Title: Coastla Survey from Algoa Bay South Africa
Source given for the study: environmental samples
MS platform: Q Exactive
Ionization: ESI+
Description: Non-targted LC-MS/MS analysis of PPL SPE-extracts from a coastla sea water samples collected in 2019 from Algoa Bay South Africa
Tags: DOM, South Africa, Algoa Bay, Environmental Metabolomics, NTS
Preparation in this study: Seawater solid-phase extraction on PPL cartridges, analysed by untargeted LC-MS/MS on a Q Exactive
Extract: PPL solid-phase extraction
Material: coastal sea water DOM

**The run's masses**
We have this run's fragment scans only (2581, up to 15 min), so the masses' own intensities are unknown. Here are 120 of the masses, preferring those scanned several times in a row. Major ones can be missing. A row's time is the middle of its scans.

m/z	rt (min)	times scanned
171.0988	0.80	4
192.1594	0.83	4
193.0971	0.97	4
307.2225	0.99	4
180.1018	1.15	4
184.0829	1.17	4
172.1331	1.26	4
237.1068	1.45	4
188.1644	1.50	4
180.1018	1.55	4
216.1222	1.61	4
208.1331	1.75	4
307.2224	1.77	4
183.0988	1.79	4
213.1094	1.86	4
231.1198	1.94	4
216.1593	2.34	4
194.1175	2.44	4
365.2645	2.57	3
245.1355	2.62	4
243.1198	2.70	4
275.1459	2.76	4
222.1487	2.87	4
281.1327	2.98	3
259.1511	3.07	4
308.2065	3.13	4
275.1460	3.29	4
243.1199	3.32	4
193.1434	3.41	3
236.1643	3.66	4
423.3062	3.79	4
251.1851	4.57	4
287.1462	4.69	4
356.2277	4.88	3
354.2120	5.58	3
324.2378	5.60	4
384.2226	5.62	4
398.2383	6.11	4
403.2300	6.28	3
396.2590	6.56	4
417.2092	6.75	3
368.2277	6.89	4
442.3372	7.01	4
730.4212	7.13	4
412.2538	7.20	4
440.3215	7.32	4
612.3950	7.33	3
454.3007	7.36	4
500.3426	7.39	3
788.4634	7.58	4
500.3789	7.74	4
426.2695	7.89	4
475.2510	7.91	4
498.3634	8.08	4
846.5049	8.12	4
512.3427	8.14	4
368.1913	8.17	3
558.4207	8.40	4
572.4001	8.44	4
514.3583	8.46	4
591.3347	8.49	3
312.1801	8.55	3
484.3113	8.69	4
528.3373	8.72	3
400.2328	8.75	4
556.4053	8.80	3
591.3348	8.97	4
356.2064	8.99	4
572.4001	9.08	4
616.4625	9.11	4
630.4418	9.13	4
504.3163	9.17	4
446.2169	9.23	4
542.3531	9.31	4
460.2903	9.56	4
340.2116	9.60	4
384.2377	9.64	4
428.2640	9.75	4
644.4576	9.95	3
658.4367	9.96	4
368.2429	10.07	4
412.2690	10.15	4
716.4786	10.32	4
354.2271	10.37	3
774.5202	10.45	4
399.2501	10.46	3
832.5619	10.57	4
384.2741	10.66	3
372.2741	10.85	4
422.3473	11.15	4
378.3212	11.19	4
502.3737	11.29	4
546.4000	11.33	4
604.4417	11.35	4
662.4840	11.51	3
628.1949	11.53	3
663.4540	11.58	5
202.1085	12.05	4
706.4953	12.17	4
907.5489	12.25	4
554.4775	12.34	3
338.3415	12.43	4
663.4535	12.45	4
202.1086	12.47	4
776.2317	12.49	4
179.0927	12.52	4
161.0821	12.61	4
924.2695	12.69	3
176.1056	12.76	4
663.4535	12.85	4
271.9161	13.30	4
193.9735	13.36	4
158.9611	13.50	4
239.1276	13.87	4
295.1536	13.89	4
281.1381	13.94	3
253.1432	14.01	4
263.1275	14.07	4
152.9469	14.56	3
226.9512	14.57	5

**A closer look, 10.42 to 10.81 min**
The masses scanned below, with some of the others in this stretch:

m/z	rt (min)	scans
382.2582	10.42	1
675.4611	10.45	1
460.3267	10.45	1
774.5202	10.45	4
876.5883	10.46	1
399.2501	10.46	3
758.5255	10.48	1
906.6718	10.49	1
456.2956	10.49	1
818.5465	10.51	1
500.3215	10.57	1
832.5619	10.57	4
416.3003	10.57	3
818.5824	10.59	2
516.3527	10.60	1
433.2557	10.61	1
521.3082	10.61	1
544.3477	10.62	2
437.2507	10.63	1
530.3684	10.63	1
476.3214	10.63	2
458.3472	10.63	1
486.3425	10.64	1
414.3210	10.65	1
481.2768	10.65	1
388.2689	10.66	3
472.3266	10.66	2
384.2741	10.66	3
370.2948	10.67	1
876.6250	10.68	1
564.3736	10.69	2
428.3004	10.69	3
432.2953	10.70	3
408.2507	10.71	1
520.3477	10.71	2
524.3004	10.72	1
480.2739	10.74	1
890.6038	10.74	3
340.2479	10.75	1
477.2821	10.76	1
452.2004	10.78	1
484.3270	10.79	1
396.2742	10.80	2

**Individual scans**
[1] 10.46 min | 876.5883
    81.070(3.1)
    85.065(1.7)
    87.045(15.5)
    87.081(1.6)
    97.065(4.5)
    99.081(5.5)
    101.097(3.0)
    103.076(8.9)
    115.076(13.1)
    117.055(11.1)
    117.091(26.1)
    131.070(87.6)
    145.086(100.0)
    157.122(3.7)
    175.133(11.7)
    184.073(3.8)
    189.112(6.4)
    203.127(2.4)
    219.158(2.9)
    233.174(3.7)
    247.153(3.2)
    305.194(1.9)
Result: By mass alone: 145.086 C7H13O3+, 131.070 C6H11O3+, 117.091 C6H13O2+, 117.055 C5H9O3+, 115.076 C6H11O2+, 103.076 C5H11O2+, 99.081 C6H11O+.

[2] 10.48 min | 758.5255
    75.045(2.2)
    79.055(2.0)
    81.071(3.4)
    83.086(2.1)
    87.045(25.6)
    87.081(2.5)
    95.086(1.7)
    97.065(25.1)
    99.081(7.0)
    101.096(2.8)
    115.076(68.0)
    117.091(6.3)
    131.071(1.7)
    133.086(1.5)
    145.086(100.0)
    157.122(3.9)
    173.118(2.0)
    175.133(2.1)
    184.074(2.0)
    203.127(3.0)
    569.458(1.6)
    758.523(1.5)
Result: Candidate ion formulas, none certain: C37H76NO14+, score 0.64. Top candidate: [M+NH4]+ of C37H72O14. Assuming C37H76NO14+: assigned product ions: 145.086 C7H13O3+, 117.091 C6H13O2+, 115.076 C6H11O2+, 99.081 C6H11O+, 97.065 C6H9O+, 87.045 C4H7O2+.

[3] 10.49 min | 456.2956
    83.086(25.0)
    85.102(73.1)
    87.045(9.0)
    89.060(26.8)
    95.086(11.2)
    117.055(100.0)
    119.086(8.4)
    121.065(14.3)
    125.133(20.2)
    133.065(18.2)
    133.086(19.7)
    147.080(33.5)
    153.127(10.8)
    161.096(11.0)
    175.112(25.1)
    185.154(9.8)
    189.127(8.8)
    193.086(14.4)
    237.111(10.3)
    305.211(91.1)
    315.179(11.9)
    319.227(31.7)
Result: C24H42NO7+; most likely C24H38O7 as [M+NH4]+. No structure assigned. Estimated probability 0.82.
Peak formulas, by exact mass: 83.086 = C6H11+; 85.102 = C6H13+; 87.045 = C4H7O2+; 95.086 = C7H11+; 117.055 = C5H9O3+; 119.086 = C9H11+; 121.065 = C8H9O+; 125.133 = C9H17+; 133.065 = C9H9O+; 147.080 = C10H11O+; 153.127 = C10H17O+; 161.096 = C11H13O+; 175.112 = C12H15O+; 185.154 = C11H21O2+; 189.127 = C13H17O+; 193.086 = C11H13O3+; 237.111 = C13H17O4+; 305.211 = C19H29O3+; 319.227 = C20H31O3+

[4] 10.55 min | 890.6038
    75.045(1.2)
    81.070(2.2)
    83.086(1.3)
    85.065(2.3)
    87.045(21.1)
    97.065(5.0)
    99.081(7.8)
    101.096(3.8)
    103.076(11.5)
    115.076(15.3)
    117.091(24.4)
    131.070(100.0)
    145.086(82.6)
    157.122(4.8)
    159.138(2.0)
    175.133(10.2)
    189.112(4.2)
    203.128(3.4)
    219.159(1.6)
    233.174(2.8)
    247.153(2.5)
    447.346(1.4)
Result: Best ion formula, uncertain: C43H88NO17+. Estimated probability 0.58.
Peak formulas, by exact mass: 87.045 = C4H7O2+; 97.065 = C6H9O+; 99.081 = C6H11O+; 103.076 = C5H11O2+; 115.076 = C6H11O2+; 117.091 = C6H13O2+; 131.070 = C6H11O3+; 145.086 = C7H13O3+; 157.122 = C9H17O2+; 175.133 = C9H19O3+; 189.112 = C9H17O4+

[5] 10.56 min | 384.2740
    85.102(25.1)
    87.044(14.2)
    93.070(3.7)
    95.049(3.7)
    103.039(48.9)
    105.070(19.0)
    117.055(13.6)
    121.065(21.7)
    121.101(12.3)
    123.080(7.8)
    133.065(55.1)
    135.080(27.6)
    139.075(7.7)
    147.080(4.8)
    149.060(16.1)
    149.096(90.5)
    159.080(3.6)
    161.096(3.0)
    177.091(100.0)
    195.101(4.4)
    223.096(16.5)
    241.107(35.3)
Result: C21H38NO5+; most likely C21H34O5 as [M+NH4]+. No structure assigned. Estimated probability 0.89.
Peak formulas, by exact mass: 85.102 = C6H13+; 87.044 = C4H7O2+; 103.039 = C4H7O3+; 105.070 = C8H9+; 117.055 = C5H9O3+; 121.065 = C8H9O+; 121.101 = C9H13+; 123.080 = C8H11O+; 133.065 = C9H9O+; 135.080 = C9H11O+; 139.075 = C8H11O2+; 147.080 = C10H11O+; 149.060 = C9H9O2+; 149.096 = C10H13O+; 177.091 = C11H13O2+; 195.101 = C11H15O3+; 241.107 = C12H17O5+

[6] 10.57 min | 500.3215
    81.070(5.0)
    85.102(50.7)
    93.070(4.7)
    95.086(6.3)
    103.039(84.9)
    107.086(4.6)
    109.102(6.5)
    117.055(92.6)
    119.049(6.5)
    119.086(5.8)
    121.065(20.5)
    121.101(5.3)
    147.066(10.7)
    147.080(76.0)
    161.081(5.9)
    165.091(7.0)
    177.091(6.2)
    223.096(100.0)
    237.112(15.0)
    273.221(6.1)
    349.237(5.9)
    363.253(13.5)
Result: C26H46NO8+; most likely C26H42O8 as [M+NH4]+. No structure assigned. Estimated probability 0.86.
Peak formulas, by exact mass: 81.070 = C6H9+; 85.102 = C6H13+; 93.070 = C7H9+; 95.086 = C7H11+; 103.039 = C4H7O3+; 107.086 = C8H11+; 109.102 = C8H13+; 117.055 = C5H9O3+; 119.049 = C8H7O+; 119.086 = C9H11+; 121.065 = C8H9O+; 121.101 = C9H13+; 147.066 = C6H11O4+; 147.080 = C10H11O+; 161.081 = C7H13O4+; 165.091 = C10H13O2+; 177.091 = C11H13O2+; 223.096 = C12H15O4+; 237.112 = C13H17O4+; 273.221 = C19H29O+; 349.237 = C21H33O4+; 363.253 = C22H35O4+

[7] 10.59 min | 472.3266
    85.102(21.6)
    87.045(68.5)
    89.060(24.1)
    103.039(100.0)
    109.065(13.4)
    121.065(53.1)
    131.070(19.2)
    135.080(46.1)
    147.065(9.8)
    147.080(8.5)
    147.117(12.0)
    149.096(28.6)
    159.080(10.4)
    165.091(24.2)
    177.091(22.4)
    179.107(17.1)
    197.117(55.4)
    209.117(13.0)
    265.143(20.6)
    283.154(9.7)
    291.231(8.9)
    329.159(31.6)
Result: Tentatively CCCCCCCCCc1ccc(OCCOCCOCCOCCOCC(=O)O)cc1 or a related isomer (C25H42O7, [M+NH4]+). Estimated probability 0.52.
Ranked candidates for C25H42O7 [M+NH4]+: CCCCCCCCCc1ccc(OCCOCCOCCOCCOCC(=O)O)cc1 (0.21); CCC(C)CCC(CC)c1ccc(OCCOCCOCCOCCOCC(=O)O)cc1 (0.09); CCCCCCC(C)(C)c1ccc(OCCOCCOCCOCCOCC(=O)O)cc1 (in silico) (0.05); something else (0.65)
Peak formulas, by exact mass: 85.102 = C6H13+; 87.045 = C4H7O2+; 103.039 = C4H7O3+; 109.065 = C7H9O+; 121.065 = C8H9O+; 131.070 = C6H11O3+; 135.080 = C9H11O+; 147.065 = C6H11O4+; 147.080 = C10H11O+; 147.117 = C11H15+; 149.096 = C10H13O+; 159.080 = C11H11O+; 165.091 = C10H13O2+; 177.091 = C11H13O2+; 179.107 = C11H15O2+; 197.117 = C11H17O3+; 209.117 = C12H17O3+; 283.154 = C15H23O5+; 291.231 = C19H31O2+; 329.159 = C16H25O7+

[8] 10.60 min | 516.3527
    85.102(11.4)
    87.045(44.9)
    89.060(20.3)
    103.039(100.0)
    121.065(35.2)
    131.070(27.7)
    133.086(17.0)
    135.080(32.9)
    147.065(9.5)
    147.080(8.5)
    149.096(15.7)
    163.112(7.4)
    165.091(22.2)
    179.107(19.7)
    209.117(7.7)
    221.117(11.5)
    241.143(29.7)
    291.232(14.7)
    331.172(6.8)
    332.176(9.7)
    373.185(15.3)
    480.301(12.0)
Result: Tentatively CCCCCCCCCc1ccc(OCCOCCOCCOCCOCCOCC(=O)O)cc1 or a related isomer (C27H46O8, [M+NH4]+). Estimated probability 0.52.
Ranked candidates for C27H46O8 [M+NH4]+: CCCCCCCCCc1ccc(OCCOCCOCCOCCOCCOCC(=O)O)cc1 (0.42); CCC(C)CCC(CC)c1ccc(OCCOCCOCCOCCOCCOCC(=O)O)cc1 (0.08); something else (0.50)
Peak formulas, by exact mass: 85.102 = C6H13+; 87.045 = C4H7O2+; 103.039 = C4H7O3+; 121.065 = C8H9O+; 131.070 = C6H11O3+; 135.080 = C9H11O+; 147.065 = C6H11O4+; 147.080 = C10H11O+; 149.096 = C10H13O+; 163.112 = C11H15O+; 165.091 = C10H13O2+; 179.107 = C11H15O2+; 209.117 = C12H17O3+; 221.117 = C13H17O3+; 241.143 = C13H21O4+; 291.232 = C19H31O2+; 373.185 = C18H29O8+

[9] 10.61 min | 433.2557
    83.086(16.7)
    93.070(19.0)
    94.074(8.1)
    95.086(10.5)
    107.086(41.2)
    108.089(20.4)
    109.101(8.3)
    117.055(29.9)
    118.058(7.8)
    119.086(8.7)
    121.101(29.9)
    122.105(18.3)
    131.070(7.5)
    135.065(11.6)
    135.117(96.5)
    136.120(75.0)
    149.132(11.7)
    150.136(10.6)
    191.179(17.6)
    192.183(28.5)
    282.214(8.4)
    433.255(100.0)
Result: C23H38NaO6+; most likely C23H38O6 as [M+Na]+. No structure assigned. Another ion of the same compound would help confirm this. Estimated probability 0.79.
Peak formulas, by exact mass: 83.086 = C6H11+; 93.070 = C7H9+; 95.086 = C7H11+; 107.086 = C8H11+; 109.101 = C8H13+; 117.055 = C5H9O3+; 119.086 = C9H11+; 121.101 = C9H13+; 131.070 = C6H11O3+; 135.065 = C5H11O4+; 135.117 = C10H15+; 149.132 = C11H17+; 191.179 = C14H23+; 433.255 = precursor

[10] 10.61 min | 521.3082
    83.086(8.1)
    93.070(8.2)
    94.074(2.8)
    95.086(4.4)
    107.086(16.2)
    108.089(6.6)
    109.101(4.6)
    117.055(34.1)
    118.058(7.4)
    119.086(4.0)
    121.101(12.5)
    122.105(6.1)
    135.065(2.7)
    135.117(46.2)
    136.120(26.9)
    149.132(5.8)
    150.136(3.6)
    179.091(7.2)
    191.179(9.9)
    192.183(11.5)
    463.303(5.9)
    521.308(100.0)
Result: Appears at about the same time as scan 8, and the two masses fit one molecule, C27H46O8, as [M+NH4]+ there and [M+Na]+ here. So this ion is probably C27H46NaO8+.
Peak formulas, by exact mass: 83.086 = C6H11+; 93.070 = C7H9+; 95.086 = C7H11+; 107.086 = C8H11+; 109.101 = C8H13+; 117.055 = C5H9O3+; 119.086 = C9H11+; 121.101 = C9H13+; 135.065 = C5H11O4+; 135.117 = C10H15+; 149.132 = C11H17+; 179.091 = C7H15O5+; 191.179 = C14H23+; 463.303 = C25H44NaO6+ (C2H2O2 lost); 521.308 = precursor

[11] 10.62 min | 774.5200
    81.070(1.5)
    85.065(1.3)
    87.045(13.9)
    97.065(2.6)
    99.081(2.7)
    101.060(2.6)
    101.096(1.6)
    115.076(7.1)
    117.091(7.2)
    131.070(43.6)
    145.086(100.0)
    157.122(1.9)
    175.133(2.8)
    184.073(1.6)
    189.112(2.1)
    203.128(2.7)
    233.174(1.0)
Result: C37H76NO15+; most likely C37H72O15 as [M+NH4]+. No structure assigned. Estimated probability 0.77.
Peak formulas, by exact mass: 87.045 = C4H7O2+; 115.076 = C6H11O2+; 117.091 = C6H13O2+; 131.070 = C6H11O3+; 145.086 = C7H13O3+

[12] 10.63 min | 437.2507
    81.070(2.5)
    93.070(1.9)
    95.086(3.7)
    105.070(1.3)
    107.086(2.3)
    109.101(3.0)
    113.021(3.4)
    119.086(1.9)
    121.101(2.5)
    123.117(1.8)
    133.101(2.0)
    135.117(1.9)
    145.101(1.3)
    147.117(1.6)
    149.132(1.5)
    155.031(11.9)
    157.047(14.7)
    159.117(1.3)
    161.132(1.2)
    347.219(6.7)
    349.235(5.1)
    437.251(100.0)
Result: Best ion formula, uncertain: C22H38NaO7+. Estimated probability 0.72.
Peak formulas, by exact mass: 81.070 = C6H9+; 93.070 = C7H9+; 95.086 = C7H11+; 105.070 = C8H9+; 107.086 = C8H11+; 109.101 = C8H13+; 113.021 = C3H6NaO3+; 119.086 = C9H11+; 121.101 = C9H13+; 123.117 = C9H15+; 133.101 = C10H13+; 135.117 = C10H15+; 145.101 = C11H13+; 147.117 = C11H15+; 149.132 = C11H17+; 155.031 = C5H8NaO4+; 157.047 = C5H10NaO4+; 159.117 = C12H15+; 161.132 = C12H17+; 347.219 = C19H32NaO4+ (C3H6O3 lost); 349.235 = C19H34NaO4+ (C3H4O3 lost); 437.251 = precursor

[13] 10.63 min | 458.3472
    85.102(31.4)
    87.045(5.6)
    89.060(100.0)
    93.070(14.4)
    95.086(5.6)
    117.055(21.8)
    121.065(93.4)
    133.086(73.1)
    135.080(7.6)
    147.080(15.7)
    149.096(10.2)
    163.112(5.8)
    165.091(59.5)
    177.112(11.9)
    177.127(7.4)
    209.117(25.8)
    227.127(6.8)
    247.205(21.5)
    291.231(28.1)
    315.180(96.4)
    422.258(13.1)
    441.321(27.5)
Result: C25H48NO6+; most likely C25H44O6 as [M+NH4]+. No structure assigned. Estimated probability 0.99.
Ranked candidates for C25H44O6 [M+NH4]+: CCCCCCC(C)(C)c1ccc(OCCOCCOCCOCCOCCO)cc1 (0.28); CCCCCCCCCc1ccc(OCCOCCOCCOCCOCCO)cc1 (0.14); something else (0.58)
Peak formulas, by exact mass: 85.102 = C6H13+; 87.045 = C4H7O2+; 93.070 = C7H9+; 95.086 = C7H11+; 117.055 = C5H9O3+; 121.065 = C8H9O+; 135.080 = C9H11O+; 147.080 = C10H11O+; 149.096 = C10H13O+; 163.112 = C11H15O+; 165.091 = C10H13O2+; 177.127 = C12H17O+; 209.117 = C12H17O3+; 227.127 = C12H19O4+; 247.205 = C17H27O+; 315.180 = C16H27O6+; 441.321 = C25H45O6+ (NH3 lost)

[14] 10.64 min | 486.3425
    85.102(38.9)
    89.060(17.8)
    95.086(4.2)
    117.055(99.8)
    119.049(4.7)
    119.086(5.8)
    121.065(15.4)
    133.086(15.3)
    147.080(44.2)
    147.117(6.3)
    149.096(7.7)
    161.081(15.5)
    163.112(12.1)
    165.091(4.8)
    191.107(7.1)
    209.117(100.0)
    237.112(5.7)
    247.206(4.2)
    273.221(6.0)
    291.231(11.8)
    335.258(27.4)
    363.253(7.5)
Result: Tentatively CCCCCCCCCc1ccc(OCCOCCOCCOCCOCC(=O)OC)cc1 or a related isomer (C26H44O7, [M+NH4]+). Estimated probability 0.51.
Peak formulas, by exact mass: 85.102 = C6H13+; 95.086 = C7H11+; 117.055 = C5H9O3+; 119.049 = C8H7O+; 119.086 = C9H11+; 121.065 = C8H9O+; 147.080 = C10H11O+; 147.117 = C11H15+; 149.096 = C10H13O+; 161.081 = C7H13O4+; 163.112 = C11H15O+; 165.091 = C10H13O2+; 191.107 = C12H15O2+; 209.117 = C12H17O3+; 237.112 = C13H17O4+; 247.206 = C17H27O+; 291.231 = C19H31O2+; 335.258 = C21H35O3+

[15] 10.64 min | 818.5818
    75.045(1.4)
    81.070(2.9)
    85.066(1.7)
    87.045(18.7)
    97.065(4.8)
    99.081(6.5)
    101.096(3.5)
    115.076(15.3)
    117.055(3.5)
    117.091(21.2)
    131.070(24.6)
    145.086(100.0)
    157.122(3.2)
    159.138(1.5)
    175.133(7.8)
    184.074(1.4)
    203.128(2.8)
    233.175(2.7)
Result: By mass alone: 145.086 C7H13O3+, 131.070 C6H11O3+, 117.091 C6H13O2+, 115.076 C6H11O2+, 99.081 C6H11O+.

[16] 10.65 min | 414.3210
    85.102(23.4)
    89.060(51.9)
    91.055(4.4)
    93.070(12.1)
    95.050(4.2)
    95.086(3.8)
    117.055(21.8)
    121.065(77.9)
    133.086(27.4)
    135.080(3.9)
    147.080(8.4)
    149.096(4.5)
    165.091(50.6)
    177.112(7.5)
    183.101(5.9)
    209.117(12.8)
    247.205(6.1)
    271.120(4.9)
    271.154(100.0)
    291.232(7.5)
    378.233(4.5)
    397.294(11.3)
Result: C23H44NO5+; most likely C23H40O5 as [M+NH4]+. No structure assigned. Estimated probability 0.98.
Peak formulas, by exact mass: 85.102 = C6H13+; 91.055 = C7H7+; 93.070 = C7H9+; 95.050 = C6H7O+; 117.055 = C5H9O3+; 121.065 = C8H9O+; 147.080 = C10H11O+; 149.096 = C10H13O+; 165.091 = C10H13O2+; 183.101 = C10H15O3+; 209.117 = C12H17O3+; 271.154 = C14H23O5+; 397.294 = C23H41O5+ (NH3 lost)

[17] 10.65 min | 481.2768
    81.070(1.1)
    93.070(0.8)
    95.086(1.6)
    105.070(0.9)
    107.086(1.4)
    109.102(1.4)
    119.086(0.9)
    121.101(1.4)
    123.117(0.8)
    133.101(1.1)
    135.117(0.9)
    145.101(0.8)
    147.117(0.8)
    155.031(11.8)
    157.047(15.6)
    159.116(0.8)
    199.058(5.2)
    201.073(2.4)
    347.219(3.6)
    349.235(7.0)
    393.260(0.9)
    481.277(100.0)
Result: C24H42NaO8+; most likely C24H42O8 as [M+Na]+. No structure assigned. Estimated probability 0.82.
Peak formulas, by exact mass: 81.070 = C6H9+; 93.070 = C7H9+; 95.086 = C7H11+; 105.070 = C8H9+; 107.086 = C8H11+; 109.102 = C8H13+; 119.086 = C9H11+; 121.101 = C9H13+; 123.117 = C9H15+; 133.101 = C10H13+; 135.117 = C10H15+; 145.101 = C11H13+; 147.117 = C11H15+; 155.031 = C5H8NaO4+; 157.047 = C5H10NaO4+; 159.116 = C12H15+; 199.058 = C7H12NaO5+; 201.073 = C7H14NaO5+; 347.219 = C19H32NaO4+; 349.235 = C19H34NaO4+; 481.277 = precursor

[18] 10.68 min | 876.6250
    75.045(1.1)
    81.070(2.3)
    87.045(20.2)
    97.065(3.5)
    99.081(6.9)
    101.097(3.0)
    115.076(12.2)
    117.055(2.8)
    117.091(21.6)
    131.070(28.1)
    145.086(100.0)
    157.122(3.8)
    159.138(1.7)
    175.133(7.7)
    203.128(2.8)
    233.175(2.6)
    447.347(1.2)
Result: By mass alone: 145.086 C7H13O3+, 131.070 C6H11O3+, 117.091 C6H13O2+, 115.076 C6H11O2+, 99.081 C6H11O+, 87.045 C4H7O2+.

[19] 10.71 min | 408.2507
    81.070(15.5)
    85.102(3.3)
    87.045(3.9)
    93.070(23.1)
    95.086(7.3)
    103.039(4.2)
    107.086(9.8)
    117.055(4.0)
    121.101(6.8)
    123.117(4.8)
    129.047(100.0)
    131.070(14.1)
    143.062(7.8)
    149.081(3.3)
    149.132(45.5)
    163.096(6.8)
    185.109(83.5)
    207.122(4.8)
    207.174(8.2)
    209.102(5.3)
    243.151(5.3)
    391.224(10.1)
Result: Best ion formula, uncertain: C21H39KNO4+. Another ion of the same compound would help confirm this. Much of the strong signal is not assigned to this ion.

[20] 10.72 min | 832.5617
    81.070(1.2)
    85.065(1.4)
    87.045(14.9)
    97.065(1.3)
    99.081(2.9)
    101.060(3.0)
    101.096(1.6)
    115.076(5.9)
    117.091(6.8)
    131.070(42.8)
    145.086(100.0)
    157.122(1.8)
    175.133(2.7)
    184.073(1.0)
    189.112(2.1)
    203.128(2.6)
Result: Best ion formula, uncertain: C40H82NO16+. Estimated probability 0.55.
Peak formulas, by exact mass: 87.045 = C4H7O2+; 115.076 = C6H11O2+; 117.091 = C6H13O2+; 131.070 = C6H11O3+; 145.086 = C7H13O3+

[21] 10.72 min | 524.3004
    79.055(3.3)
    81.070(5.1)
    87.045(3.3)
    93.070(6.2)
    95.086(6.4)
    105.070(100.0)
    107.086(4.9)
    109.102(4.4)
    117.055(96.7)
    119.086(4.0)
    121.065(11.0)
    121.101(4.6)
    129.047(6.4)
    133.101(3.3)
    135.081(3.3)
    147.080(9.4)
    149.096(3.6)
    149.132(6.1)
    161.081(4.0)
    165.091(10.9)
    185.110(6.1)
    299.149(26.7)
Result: Candidate ion formulas, none certain: C31H42NO6+, score 0.85. Assuming C31H42NO6+: assigned ions: 299.149 C15H23O6+, 165.091 C10H13O2+, 161.081 C7H13O4+, 149.132 C11H17+, 147.080 C10H11O+, 121.101 C9H13+, 121.065 C8H9O+, 117.055 C5H9O3+, 109.102 C8H13+, 107.086 C8H11+, 105.070 C8H9+, 95.086 C7H11+, 93.070 C7H9+, 81.070 C6H9+.

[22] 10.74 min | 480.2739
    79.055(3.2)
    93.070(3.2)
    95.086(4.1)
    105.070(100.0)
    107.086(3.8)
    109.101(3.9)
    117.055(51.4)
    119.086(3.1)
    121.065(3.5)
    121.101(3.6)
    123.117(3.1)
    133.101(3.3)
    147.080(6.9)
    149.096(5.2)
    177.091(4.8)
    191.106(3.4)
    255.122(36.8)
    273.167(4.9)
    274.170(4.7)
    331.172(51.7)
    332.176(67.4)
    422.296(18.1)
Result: C29H38NO5+; most likely C29H34O5 as [M+NH4]+. No structure assigned. Estimated probability 0.82.
Peak formulas, by exact mass: 95.086 = C7H11+; 105.070 = C8H9+; 117.055 = C5H9O3+; 147.080 = C10H11O+; 149.096 = C10H13O+; 177.091 = C11H13O2+; 255.122 = C13H19O5+

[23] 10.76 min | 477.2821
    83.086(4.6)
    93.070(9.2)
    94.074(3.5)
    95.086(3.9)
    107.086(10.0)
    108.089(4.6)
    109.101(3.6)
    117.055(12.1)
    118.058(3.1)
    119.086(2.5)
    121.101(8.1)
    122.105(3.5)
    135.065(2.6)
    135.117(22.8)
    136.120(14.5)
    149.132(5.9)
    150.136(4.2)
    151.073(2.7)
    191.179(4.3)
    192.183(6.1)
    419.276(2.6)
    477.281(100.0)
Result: Tentatively CCCCCCCCCc1ccc(OCCOCCOCCOCCOCC(=O)O)cc1 or a related isomer (C25H42O7, [M+Na]+). Another ion of the same compound would help confirm this. Estimated probability 0.51.
Peak formulas, by exact mass: 83.086 = C6H11+; 93.070 = C7H9+; 95.086 = C7H11+; 107.086 = C8H11+; 109.101 = C8H13+; 117.055 = C5H9O3+; 119.086 = C9H11+; 121.101 = C9H13+; 135.065 = C5H11O4+; 135.117 = C10H15+; 149.132 = C11H17+; 151.073 = C7H12NaO2+; 191.179 = C14H23+; 419.276 = C23H40NaO5+ (C2H2O2 lost); 477.281 = precursor

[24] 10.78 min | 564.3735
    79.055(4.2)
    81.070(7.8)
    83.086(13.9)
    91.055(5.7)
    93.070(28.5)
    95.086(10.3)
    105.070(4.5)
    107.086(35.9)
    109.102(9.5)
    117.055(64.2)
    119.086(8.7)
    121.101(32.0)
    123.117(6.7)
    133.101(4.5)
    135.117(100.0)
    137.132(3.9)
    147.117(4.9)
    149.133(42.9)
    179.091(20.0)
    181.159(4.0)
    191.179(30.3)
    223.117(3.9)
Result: C28H54NO10+; most likely C28H50O10 as [M+NH4]+. No structure assigned. Estimated probability 0.86.
Peak formulas, by exact mass: 79.055 = C6H7+; 81.070 = C6H9+; 83.086 = C6H11+; 91.055 = C7H7+; 93.070 = C7H9+; 95.086 = C7H11+; 105.070 = C8H9+; 107.086 = C8H11+; 109.102 = C8H13+; 117.055 = C5H9O3+; 119.086 = C9H11+; 121.101 = C9H13+; 123.117 = C9H15+; 133.101 = C10H13+; 135.117 = C10H15+; 147.117 = C11H15+; 149.133 = C11H17+; 179.091 = C7H15O5+; 181.159 = C12H21O+; 191.179 = C14H23+

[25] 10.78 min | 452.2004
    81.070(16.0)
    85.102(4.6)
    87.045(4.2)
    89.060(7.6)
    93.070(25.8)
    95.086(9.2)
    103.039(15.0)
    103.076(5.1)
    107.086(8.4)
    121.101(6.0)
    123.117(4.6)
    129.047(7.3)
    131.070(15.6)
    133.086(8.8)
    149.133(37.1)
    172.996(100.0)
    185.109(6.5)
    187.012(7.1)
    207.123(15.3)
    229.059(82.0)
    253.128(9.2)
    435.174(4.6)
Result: By mass alone: 149.133 C11H17+, 133.086 C6H13O3+, 131.070 C6H11O3+, 121.101 C9H13+, 107.086 C8H11+, 103.076 C5H11O2+, 103.039 C4H7O3+, 95.086 C7H11+, 93.070 C7H9+.

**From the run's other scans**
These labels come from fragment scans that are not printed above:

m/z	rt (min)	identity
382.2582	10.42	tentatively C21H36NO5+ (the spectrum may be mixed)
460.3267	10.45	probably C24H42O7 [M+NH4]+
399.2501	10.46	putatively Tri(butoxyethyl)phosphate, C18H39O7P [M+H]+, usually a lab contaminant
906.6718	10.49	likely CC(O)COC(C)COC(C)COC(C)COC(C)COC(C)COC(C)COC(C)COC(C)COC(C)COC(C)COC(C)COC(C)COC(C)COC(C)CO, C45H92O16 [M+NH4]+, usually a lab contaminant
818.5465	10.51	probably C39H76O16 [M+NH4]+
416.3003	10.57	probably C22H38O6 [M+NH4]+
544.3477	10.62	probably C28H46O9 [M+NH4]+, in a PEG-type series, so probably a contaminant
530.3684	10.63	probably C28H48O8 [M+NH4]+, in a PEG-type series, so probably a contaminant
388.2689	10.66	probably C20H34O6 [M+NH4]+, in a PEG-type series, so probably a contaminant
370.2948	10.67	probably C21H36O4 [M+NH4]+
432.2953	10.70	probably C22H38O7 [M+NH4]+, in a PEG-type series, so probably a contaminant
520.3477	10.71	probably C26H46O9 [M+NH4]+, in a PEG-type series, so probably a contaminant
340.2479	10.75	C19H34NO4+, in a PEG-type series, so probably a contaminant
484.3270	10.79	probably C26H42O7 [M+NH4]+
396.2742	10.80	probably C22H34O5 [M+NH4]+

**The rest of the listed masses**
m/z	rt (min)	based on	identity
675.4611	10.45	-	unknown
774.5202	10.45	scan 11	probably C37H72O15 [M+NH4]+
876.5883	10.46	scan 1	unknown
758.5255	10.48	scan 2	unknown
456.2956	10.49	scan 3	probably C24H38O7 [M+NH4]+, in a PEG-type series, so probably a contaminant
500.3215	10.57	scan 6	probably C26H42O8 [M+NH4]+, in a PEG-type series, so probably a contaminant
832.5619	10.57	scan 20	tentatively C40H82NO16+
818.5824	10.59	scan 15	unknown
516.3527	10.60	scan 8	tentatively CCCCCCCCCc1ccc(OCCOCCOCCOCCOCCOCC(=O)O)cc1 or an isomer, C27H46O8 [M+NH4]+, usually a lab contaminant
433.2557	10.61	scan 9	probably C23H38O6 [M+Na]+
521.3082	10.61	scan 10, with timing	probably [M+Na]+ of the molecule that gives 516.3527 (tentatively CCCCCCCCCc1ccc(OCCOCCOCCOCCOCCOCC(=O)O)cc1 or an isomer), usually a lab contaminant
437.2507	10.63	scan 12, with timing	probably [M+Na]+ of the molecule that gives 432.2953 (C22H38O7), in a PEG-type series, so probably a contaminant
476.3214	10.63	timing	probably [M+NH4]+ of the molecule that gives 481.2768 (C24H42O8)
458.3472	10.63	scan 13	probably C25H44O6 [M+NH4]+
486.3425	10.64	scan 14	tentatively CCCCCCCCCc1ccc(OCCOCCOCCOCCOCC(=O)OC)cc1 or an isomer, C26H44O7 [M+NH4]+, usually a lab contaminant
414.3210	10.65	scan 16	probably C23H40O5 [M+NH4]+
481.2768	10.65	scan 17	probably C24H42O8 [M+Na]+
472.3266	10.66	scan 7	tentatively CCCCCCCCCc1ccc(OCCOCCOCCOCCOCC(=O)O)cc1 or an isomer, C25H42O7 [M+NH4]+, usually a lab contaminant
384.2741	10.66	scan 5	probably C21H34O5 [M+NH4]+, in a PEG-type series, so probably a contaminant
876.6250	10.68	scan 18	unknown
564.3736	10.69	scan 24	probably C28H50O10 [M+NH4]+, in a PEG-type series, so probably a contaminant
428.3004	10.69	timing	probably [M+NH4]+ of the molecule that gives 433.2557 (C23H38O6)
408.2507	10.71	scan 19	tentatively C21H39KNO4+ (the spectrum may be mixed)
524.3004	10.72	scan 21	unknown
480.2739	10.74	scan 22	probably C29H34O5 [M+NH4]+
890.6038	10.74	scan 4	tentatively C43H88NO17+
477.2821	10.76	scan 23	tentatively CCCCCCCCCc1ccc(OCCOCCOCCOCCOCC(=O)O)cc1 or an isomer, C25H42O7 [M+Na]+, usually a lab contaminant
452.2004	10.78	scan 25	unknown

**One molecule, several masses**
- At 10.60 min, 2 masses probably come from one molecule, tentatively CCCCCCCCCc1ccc(OCCOCCOCCOCCOCCOCC(=O)O)cc1 or an isomer (C27H46O8), usually a lab contaminant: 516.3527 [M+NH4]+ and 521.3082 [M+Na]+.
- At 10.61 min, 2 masses probably come from one molecule, C23H38O6: 433.2557 [M+Na]+ and 428.3004 [M+NH4]+.
- At 10.65 min, 2 masses probably come from one molecule, C24H42O8: 481.2768 [M+Na]+ and 476.3214 [M+NH4]+.
- At 10.70 min, 2 masses probably come from one molecule, C22H38O7, in a PEG-type series, so probably a contaminant: 432.2953 [M+NH4]+ and 437.2507 [M+Na]+.